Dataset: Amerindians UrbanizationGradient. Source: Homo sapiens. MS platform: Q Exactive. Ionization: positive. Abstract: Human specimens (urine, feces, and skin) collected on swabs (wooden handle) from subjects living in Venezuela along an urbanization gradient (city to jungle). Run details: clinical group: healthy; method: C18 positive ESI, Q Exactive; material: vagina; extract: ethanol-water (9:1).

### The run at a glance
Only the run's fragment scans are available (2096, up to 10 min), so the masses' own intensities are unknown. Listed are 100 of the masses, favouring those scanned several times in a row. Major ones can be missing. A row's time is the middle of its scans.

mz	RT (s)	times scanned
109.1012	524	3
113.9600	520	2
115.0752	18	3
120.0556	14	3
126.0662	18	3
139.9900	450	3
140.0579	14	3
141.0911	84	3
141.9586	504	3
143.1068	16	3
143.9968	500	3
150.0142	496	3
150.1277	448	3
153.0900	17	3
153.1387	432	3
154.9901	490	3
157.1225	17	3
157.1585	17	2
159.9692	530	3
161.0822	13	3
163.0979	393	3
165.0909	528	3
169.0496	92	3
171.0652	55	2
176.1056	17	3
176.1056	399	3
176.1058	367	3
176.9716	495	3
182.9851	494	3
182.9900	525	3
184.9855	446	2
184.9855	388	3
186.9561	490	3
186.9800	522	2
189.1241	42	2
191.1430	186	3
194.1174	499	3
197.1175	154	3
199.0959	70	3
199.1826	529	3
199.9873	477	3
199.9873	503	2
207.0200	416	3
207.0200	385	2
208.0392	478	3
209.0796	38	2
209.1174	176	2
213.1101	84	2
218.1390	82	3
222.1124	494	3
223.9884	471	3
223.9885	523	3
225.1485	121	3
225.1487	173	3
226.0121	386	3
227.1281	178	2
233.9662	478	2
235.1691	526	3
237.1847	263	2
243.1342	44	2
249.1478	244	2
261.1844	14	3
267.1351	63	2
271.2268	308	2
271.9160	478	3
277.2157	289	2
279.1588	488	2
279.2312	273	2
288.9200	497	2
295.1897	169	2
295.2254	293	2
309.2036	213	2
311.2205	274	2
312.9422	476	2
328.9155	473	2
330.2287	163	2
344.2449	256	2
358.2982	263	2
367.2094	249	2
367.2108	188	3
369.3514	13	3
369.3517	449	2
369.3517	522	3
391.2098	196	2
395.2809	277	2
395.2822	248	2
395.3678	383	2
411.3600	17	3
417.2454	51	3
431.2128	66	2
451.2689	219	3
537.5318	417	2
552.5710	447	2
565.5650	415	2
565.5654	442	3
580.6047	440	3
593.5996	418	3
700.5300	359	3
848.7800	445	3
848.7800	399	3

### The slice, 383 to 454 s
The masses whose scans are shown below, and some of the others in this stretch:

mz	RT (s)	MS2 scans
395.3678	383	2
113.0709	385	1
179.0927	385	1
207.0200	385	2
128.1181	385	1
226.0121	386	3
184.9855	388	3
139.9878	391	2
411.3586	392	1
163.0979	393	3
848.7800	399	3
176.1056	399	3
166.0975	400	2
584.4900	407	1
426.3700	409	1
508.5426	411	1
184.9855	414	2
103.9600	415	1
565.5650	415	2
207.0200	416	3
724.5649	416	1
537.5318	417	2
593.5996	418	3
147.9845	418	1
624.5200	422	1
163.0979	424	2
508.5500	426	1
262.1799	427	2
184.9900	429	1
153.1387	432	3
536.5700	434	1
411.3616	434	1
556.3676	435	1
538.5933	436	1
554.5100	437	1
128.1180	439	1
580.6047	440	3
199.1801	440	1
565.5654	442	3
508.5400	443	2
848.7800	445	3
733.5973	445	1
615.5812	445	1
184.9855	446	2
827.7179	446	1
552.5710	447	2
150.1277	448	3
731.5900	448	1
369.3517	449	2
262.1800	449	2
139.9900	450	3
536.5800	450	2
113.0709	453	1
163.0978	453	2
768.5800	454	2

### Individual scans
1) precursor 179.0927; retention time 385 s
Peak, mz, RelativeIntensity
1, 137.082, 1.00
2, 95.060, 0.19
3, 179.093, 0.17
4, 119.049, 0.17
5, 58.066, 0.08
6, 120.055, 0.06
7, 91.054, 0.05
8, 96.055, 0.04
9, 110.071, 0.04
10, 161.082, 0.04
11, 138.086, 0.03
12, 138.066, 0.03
Ion formula C8H11N4O+; adduct and structure open.
Peaks: 58.066 C3H8N+; 95.060 C5H7N2+ (C3H4N2O lost); 96.055 C4H6N3+ (C4H5NO lost); 137.082 C6H9N4+ (C2H2O lost); 179.093 C8H11N4O+ (precursor)

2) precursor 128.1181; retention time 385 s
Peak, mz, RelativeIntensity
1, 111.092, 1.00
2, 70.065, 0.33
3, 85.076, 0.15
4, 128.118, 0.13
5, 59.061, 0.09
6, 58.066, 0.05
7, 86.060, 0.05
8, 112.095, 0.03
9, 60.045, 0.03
Ion formula C6H14N3+; adduct and structure open.
Chance of each structure for C6H13N3 [M+H]+: 2-(2-methyl-4,5-dihydroimidazol-1-yl)ethanamine, CC1=NCCN1CCN: 10%; other: 90%
Peaks: 58.066 C3H8N+ (C3H6N2 lost); 59.061 C2H7N2+ (C4H7N lost); 70.065 C4H8N+ (C2H6N2 lost); 85.076 C4H9N2+ (C2H5N lost); 111.092 C6H11N2+ (NH3 lost); 128.118 C6H14N3+ (precursor)

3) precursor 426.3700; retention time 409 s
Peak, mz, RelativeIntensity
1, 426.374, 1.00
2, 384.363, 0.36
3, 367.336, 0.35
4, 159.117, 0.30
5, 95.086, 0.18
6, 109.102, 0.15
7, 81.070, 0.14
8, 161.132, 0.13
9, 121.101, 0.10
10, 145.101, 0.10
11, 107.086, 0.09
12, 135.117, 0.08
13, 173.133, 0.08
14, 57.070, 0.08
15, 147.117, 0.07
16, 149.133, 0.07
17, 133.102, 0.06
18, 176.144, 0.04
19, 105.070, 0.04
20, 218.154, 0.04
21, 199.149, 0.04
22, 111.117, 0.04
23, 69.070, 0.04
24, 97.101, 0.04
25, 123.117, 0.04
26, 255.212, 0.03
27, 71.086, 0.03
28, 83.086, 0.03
Tentative composition C29H48NO+. Likely class: Steroids and steroid derivatives.
Chance of each structure: CC(=O)NC1CCC2(C)C(=CC=C3C2CCC2(C)C3CCC2C(C)CCCC(C)C)C1 as [M+H]+: 7%; CC(=O)NC1CC2C3CCC(C(C)CCCC(C)C)C3(C)CCC2C2(C)CCC(O)CC12O as [M+H-2H2O]+: 4%; other: 89%
Peaks: 57.070 C4H9+; 69.070 C5H9+; 71.086 C5H11+; 81.070 C6H9+; 83.086 C6H11+; 95.086 C7H11+; 97.101 C7H13+; 105.070 C8H9+; 107.086 C8H11+; 109.102 C8H13+; 111.117 C8H15+; 123.117 C9H15+; 135.117 C10H15+; 145.101 C11H13+; 147.117 C11H15+; 149.133 C11H17+; 159.117 C12H15+; 161.132 C12H17+; 173.133 C13H17+; 176.144 C12H18N+; 199.149 C15H19+; 218.154 C14H20NO+; 255.212 C19H27+; 367.336 C27H43+ (C2H5NO lost); 384.363 C27H46N+ (C2H2O lost); 426.374 C29H48NO+ (precursor)

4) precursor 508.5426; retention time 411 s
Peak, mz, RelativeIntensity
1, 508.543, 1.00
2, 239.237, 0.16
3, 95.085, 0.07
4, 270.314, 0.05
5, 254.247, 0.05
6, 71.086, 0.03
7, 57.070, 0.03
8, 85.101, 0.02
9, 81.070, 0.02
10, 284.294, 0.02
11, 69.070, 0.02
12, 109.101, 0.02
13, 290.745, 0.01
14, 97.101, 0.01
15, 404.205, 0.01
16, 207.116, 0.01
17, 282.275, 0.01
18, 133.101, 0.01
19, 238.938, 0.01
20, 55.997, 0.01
Small ions: 109.101 C8H13+, 97.101 C7H13+, 95.085 C7H11+, 85.101 C6H13+, 81.070 C6H9+, 71.086 C5H11+, 69.070 C5H9+, 57.070 C4H9+.

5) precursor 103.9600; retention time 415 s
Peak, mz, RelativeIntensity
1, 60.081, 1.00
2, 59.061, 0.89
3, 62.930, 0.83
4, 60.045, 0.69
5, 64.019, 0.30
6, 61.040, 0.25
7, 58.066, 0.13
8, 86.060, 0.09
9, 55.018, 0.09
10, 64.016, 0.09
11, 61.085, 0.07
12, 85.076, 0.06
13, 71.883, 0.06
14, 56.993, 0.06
No annotation.

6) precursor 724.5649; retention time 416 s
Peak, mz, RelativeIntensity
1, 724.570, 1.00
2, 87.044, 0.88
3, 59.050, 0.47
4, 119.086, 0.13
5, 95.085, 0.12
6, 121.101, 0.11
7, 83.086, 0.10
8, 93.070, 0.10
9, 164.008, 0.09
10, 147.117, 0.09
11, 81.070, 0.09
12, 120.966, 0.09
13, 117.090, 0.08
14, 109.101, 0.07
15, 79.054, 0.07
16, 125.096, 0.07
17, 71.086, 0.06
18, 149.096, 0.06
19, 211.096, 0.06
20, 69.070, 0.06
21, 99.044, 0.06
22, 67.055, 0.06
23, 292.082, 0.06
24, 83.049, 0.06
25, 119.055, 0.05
Tentatively the lipid HexCer 34:0;O2 (C40H79NO8, [M+Na]+). This ion alone may not settle the call.
Peaks: 59.050 C3H7O+; 67.055 C5H7+; 69.070 C5H9+; 71.086 C5H11+; 79.054 C6H7+; 81.070 C6H9+; 83.049 C5H7O+; 83.086 C6H11+; 87.044 C4H7O2+; 93.070 C7H9+; 95.085 C7H11+; 99.044 C5H7O2+; 109.101 C8H13+; 117.090 C6H13O2+; 119.086 C9H11+; 147.117 C11H15+; 149.096 C10H13O+; 211.096 C11H15O4+; 724.570 C40H79NNaO8+ (precursor)

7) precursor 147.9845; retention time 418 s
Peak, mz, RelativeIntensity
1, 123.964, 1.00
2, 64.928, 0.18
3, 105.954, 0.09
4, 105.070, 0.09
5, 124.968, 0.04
Reads as inorganic or metal-containing ion.

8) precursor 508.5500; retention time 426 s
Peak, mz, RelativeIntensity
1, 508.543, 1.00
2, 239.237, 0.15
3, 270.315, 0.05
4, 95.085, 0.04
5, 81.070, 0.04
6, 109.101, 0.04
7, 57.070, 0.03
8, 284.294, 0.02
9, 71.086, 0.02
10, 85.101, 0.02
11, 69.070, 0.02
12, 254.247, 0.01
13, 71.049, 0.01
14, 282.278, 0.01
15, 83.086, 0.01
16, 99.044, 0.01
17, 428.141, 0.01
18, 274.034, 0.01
Small ions: 109.101 C8H13+, 95.085 C7H11+, 85.101 C6H13+, 83.086 C6H11+, 81.070 C6H9+, 71.086 C5H11+, 71.049 C4H7O+, 69.070 C5H9+, 57.070 C4H9+.

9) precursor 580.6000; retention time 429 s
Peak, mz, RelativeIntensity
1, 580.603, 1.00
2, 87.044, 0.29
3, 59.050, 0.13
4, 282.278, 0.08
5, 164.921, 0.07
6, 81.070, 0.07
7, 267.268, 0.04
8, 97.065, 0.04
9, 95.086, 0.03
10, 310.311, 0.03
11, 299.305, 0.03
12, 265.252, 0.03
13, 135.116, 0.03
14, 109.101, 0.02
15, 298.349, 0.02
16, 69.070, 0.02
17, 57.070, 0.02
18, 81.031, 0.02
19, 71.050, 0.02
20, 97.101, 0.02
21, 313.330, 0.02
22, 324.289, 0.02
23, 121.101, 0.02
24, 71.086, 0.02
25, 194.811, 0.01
Tentative composition C38H78NO2+. A better scan would help confirm this.
Peaks: 57.070 C4H9+; 59.050 C3H7O+; 69.070 C5H9+; 71.050 C4H7O+; 71.086 C5H11+; 81.070 C6H9+; 87.044 C4H7O2+; 95.086 C7H11+; 97.065 C6H9O+; 97.101 C7H13+; 109.101 C8H13+; 135.116 C10H15+; 265.252 C18H33O+; 267.268 C18H35O+; 282.278 C18H36NO+; 298.349 C20H44N+; 310.311 C20H40NO+; 580.603 C38H78NO2+ (precursor)

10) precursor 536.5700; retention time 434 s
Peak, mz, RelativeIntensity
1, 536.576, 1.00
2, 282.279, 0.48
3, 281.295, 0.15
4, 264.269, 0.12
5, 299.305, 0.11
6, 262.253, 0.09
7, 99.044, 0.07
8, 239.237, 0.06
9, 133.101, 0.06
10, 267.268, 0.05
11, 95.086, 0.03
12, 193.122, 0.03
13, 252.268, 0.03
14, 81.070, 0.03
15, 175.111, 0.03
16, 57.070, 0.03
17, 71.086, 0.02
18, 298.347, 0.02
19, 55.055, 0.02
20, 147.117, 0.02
Small ions: 95.086 C7H11+, 81.070 C6H9+, 57.070 C4H9+.

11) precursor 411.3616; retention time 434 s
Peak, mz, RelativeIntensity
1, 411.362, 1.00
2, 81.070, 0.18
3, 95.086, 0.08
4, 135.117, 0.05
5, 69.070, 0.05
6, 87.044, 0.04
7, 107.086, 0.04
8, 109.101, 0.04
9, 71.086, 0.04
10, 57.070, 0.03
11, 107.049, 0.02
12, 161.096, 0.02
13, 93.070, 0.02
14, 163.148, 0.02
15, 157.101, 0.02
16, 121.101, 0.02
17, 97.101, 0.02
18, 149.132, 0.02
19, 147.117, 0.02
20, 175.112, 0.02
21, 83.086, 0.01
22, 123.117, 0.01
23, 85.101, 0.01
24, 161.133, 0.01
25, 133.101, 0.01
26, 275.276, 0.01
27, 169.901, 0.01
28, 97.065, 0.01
C29H47O+; most likely C29H46O as [M+H]+. No structure assigned. Likely class: Steroids and steroid derivatives.
Chance of each structure: Stigmasta-3,5-dien-7-one, CCC(CCC(C)C1CCC2C3C(=O)C=C4C=CCCC4(C)C3CCC12C)C(C)C as [M+H]+: 32%; CCC(CCC(C)C1CCC2C3C(=O)C=C4CC(O)CCC4(C)C3CCC12C)C(C)C as [M+H-H2O]+: 6%; Stigmasta-4,6-dien-3-one, CCC(CCC(C)C1CCC2C3C=CC4=CC(=O)CCC4(C)C3CCC12C)C(C)C as [M+H]+: 4%; other: 58%
Peaks: 57.070 C4H9+; 69.070 C5H9+; 71.086 C5H11+; 81.070 C6H9+; 83.086 C6H11+; 85.101 C6H13+; 93.070 C7H9+; 95.086 C7H11+; 97.065 C6H9O+; 97.101 C7H13+; 107.049 C7H7O+; 107.086 C8H11+; 109.101 C8H13+; 123.117 C9H15+; 135.117 C10H15+; 147.117 C11H15+; 149.132 C11H17+; 157.101 C12H13+; 161.096 C11H13O+; 161.133 C12H17+; 163.148 C12H19+; 175.112 C12H15O+; 411.362 C29H47O+ (precursor)

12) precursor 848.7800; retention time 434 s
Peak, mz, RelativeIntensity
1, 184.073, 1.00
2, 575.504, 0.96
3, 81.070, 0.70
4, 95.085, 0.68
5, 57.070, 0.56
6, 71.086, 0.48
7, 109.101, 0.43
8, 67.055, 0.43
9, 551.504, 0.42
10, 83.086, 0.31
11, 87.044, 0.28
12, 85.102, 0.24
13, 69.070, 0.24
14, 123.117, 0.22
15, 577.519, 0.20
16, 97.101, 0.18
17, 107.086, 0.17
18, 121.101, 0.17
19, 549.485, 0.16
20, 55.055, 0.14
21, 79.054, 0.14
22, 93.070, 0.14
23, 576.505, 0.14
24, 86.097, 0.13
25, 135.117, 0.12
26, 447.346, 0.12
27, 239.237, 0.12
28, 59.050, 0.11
Small ions: 135.117 C10H15+, 123.117 C9H15+, 109.101 C8H13+, 107.086 C8H11+, 97.101 C7H13+, 95.085 C7H11+, 93.070 C7H9+, 87.044 C4H7O2+, 86.097 C5H12N+, 85.102 C6H13+, 83.086 C6H11+, 81.070 C6H9+, 79.054 C6H7+, 71.086 C5H11+, 69.070 C5H9+, 67.055 C5H7+, 59.050 C3H7O+, 57.070 C4H9+, 55.055 C4H7+.

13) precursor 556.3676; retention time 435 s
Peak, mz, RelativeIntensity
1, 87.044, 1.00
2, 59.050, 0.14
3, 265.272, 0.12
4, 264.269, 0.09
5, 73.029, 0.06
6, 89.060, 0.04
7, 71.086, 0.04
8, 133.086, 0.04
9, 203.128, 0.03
Small ions: 87.044 C4H7O2+, 73.029 C3H5O2+, 59.050 C3H7O+. Ranked ion formulas (unconfirmed): C30H54NO6S+ 0.21.

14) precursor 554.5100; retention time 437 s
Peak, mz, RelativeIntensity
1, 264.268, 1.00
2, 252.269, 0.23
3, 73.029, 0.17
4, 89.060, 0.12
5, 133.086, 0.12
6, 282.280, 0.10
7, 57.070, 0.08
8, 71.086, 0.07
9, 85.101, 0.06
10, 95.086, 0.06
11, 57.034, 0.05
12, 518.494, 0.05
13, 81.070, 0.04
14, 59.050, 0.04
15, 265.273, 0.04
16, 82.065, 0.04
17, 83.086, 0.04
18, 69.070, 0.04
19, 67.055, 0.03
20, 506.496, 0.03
Tentative composition C34H68NO4+. A better scan would help confirm this.
Peaks: 57.034 C3H5O+; 57.070 C4H9+; 59.050 C3H7O+; 71.086 C5H11+; 73.029 C3H5O2+; 81.070 C6H9+; 82.065 C5H8N+; 83.086 C6H11+; 85.101 C6H13+; 95.086 C7H11+; 252.269 C17H34N+; 264.268 C18H34N+; 282.280 C18H36NO+; 518.494 C34H64NO2+ (2 H2O lost)

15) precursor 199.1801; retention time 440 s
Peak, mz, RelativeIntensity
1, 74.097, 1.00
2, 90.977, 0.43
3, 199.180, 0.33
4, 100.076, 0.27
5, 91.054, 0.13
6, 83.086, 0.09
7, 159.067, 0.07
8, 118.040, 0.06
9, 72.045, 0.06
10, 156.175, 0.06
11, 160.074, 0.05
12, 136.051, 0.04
Tentative composition C11H23N2O+.
Chance of each structure for C11H22N2O [M+H]+: 3-cyclohexyl-1,1-diethylurea, CCN(CC)C(=O)NC1CCCCC1: 49%; other: 51%
Peaks: 72.045 C3H6NO+; 74.097 C4H12N+; 83.086 C6H11+; 91.054 C7H7+; 100.076 C5H10NO+ (C6H13N lost); 156.175 C10H22N+ (HNCO lost); 199.180 C11H23N2O+ (precursor)

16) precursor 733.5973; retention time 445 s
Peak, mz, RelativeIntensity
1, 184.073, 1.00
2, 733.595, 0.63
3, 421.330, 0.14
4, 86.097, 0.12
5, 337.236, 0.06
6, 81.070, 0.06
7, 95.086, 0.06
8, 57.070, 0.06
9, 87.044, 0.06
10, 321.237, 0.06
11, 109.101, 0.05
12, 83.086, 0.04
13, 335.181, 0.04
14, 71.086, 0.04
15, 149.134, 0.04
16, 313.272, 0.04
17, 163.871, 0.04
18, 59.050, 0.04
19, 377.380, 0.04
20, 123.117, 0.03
Small ions: 95.086 C7H11+, 87.044 C4H7O2+, 86.097 C5H12N+, 81.070 C6H9+, 57.070 C4H9+.

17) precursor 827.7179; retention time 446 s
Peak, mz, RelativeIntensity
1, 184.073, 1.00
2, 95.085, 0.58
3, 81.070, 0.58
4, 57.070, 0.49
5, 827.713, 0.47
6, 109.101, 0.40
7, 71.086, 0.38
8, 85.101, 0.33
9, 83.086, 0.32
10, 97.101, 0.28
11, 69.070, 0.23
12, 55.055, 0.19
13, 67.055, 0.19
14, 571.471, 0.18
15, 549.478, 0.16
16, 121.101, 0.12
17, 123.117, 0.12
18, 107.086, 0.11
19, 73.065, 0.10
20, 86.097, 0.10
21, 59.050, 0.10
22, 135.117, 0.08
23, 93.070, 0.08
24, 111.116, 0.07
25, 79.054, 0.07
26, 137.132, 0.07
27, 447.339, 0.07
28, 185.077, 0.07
Small ions: 137.132 C10H17+, 135.117 C10H15+, 123.117 C9H15+, 111.116 C8H15+, 109.101 C8H13+, 107.086 C8H11+, 97.101 C7H13+, 95.085 C7H11+, 93.070 C7H9+, 86.097 C5H12N+, 85.101 C6H13+, 83.086 C6H11+, 81.070 C6H9+, 79.054 C6H7+, 71.086 C5H11+, 69.070 C5H9+, 67.055 C5H7+, 59.050 C3H7O+, 57.070 C4H9+, 55.055 C4H7+.

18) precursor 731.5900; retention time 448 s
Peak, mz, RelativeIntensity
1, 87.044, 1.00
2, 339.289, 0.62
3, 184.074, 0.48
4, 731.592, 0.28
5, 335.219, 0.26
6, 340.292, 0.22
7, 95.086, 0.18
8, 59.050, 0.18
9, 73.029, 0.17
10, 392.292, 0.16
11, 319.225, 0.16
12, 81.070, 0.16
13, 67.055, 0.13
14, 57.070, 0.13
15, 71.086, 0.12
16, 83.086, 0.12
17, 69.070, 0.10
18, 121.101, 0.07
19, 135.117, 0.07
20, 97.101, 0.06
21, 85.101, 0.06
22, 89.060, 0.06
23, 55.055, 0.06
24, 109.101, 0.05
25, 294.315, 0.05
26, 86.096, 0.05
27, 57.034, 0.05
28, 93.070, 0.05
Small ions: 135.117 C10H15+, 109.101 C8H13+, 97.101 C7H13+, 95.086 C7H11+, 89.060 C4H9O2+, 87.044 C4H7O2+, 86.096 C5H12N+, 85.101 C6H13+, 83.086 C6H11+, 81.070 C6H9+, 73.029 C3H5O2+, 71.086 C5H11+, 69.070 C5H9+, 67.055 C5H7+, 59.050 C3H7O+, 57.070 C4H9+, 55.055 C4H7+.

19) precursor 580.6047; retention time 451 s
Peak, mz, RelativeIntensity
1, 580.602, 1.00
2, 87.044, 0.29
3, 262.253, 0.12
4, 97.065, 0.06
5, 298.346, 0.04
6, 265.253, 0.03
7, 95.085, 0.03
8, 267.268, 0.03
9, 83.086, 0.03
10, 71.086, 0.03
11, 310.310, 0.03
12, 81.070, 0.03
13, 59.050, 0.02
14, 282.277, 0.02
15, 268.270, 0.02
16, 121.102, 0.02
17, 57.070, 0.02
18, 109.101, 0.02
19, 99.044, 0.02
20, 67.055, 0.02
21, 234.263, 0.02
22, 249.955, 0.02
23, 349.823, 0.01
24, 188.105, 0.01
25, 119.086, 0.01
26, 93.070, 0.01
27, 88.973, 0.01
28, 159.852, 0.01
Tentative composition C38H78NO2+.
Peaks: 57.070 C4H9+; 59.050 C3H7O+; 67.055 C5H7+; 71.086 C5H11+; 81.070 C6H9+; 83.086 C6H11+; 87.044 C4H7O2+; 93.070 C7H9+; 95.085 C7H11+; 97.065 C6H9O+; 99.044 C5H7O2+; 109.101 C8H13+; 119.086 C9H11+; 262.253 C18H32N+; 265.253 C18H33O+; 267.268 C18H35O+; 298.346 C20H44N+; 310.310 C20H40NO+; 580.602 C38H78NO2+ (precursor)

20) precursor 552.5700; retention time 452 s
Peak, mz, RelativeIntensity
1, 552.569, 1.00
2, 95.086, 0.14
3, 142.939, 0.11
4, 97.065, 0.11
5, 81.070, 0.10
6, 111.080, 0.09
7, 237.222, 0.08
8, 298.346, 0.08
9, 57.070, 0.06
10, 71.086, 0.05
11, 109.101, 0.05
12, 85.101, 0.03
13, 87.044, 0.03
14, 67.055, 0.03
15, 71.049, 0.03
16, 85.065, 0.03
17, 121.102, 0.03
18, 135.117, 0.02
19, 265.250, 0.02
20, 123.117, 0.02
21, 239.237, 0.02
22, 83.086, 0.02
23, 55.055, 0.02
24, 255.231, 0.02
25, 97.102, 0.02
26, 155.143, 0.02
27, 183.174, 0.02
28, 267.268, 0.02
Small ions: 135.117 C10H15+, 123.117 C9H15+, 109.101 C8H13+, 97.102 C7H13+, 95.086 C7H11+, 87.044 C4H7O2+, 85.101 C6H13+, 83.086 C6H11+, 81.070 C6H9+, 71.086 C5H11+, 71.049 C4H7O+, 67.055 C5H7+, 57.070 C4H9+, 55.055 C4H7+.

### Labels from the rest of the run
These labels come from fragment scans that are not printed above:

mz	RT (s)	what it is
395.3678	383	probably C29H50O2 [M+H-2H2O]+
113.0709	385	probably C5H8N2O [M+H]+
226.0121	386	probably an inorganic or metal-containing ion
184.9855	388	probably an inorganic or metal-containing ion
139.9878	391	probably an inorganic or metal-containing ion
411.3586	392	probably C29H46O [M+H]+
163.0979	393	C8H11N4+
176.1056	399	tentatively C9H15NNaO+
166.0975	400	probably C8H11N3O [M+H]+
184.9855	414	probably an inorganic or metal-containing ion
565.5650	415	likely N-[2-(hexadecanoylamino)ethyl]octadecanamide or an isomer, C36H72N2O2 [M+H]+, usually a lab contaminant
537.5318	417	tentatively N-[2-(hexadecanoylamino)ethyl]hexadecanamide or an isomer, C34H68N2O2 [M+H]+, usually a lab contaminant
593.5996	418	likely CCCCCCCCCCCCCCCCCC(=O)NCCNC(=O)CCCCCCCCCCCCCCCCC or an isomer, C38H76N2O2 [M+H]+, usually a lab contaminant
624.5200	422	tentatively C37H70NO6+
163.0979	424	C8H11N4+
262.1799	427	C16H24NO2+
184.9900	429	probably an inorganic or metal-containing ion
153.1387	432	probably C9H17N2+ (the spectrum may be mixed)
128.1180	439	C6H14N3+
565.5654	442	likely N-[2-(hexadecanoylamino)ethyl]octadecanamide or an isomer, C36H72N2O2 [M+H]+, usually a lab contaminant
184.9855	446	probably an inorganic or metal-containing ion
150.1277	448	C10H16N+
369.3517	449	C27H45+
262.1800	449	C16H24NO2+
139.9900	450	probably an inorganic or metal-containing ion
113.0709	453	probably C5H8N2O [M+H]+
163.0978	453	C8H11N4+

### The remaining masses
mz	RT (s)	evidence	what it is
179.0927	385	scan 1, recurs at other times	C8H11N4O+ (perhaps background, or a peak's tail)
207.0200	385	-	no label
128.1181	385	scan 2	C6H14N3+
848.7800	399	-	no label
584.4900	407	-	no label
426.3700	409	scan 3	tentatively C29H48NO+
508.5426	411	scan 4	no label
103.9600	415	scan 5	no label
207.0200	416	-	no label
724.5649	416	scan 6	tentatively HexCer 34:0;O2, C40H79NO8 [M+Na]+
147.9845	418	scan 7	probably an inorganic or metal-containing ion
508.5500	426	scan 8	no label
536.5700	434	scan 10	no label
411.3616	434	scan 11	probably C29H46O [M+H]+
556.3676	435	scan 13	no label
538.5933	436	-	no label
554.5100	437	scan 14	tentatively C34H68NO4+
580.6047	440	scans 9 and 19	tentatively C38H78NO2+
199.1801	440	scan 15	tentatively C11H23N2O+
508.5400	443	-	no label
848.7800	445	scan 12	no label
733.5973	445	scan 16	no label
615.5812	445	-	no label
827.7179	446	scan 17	no label
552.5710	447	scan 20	no label
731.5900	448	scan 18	no label
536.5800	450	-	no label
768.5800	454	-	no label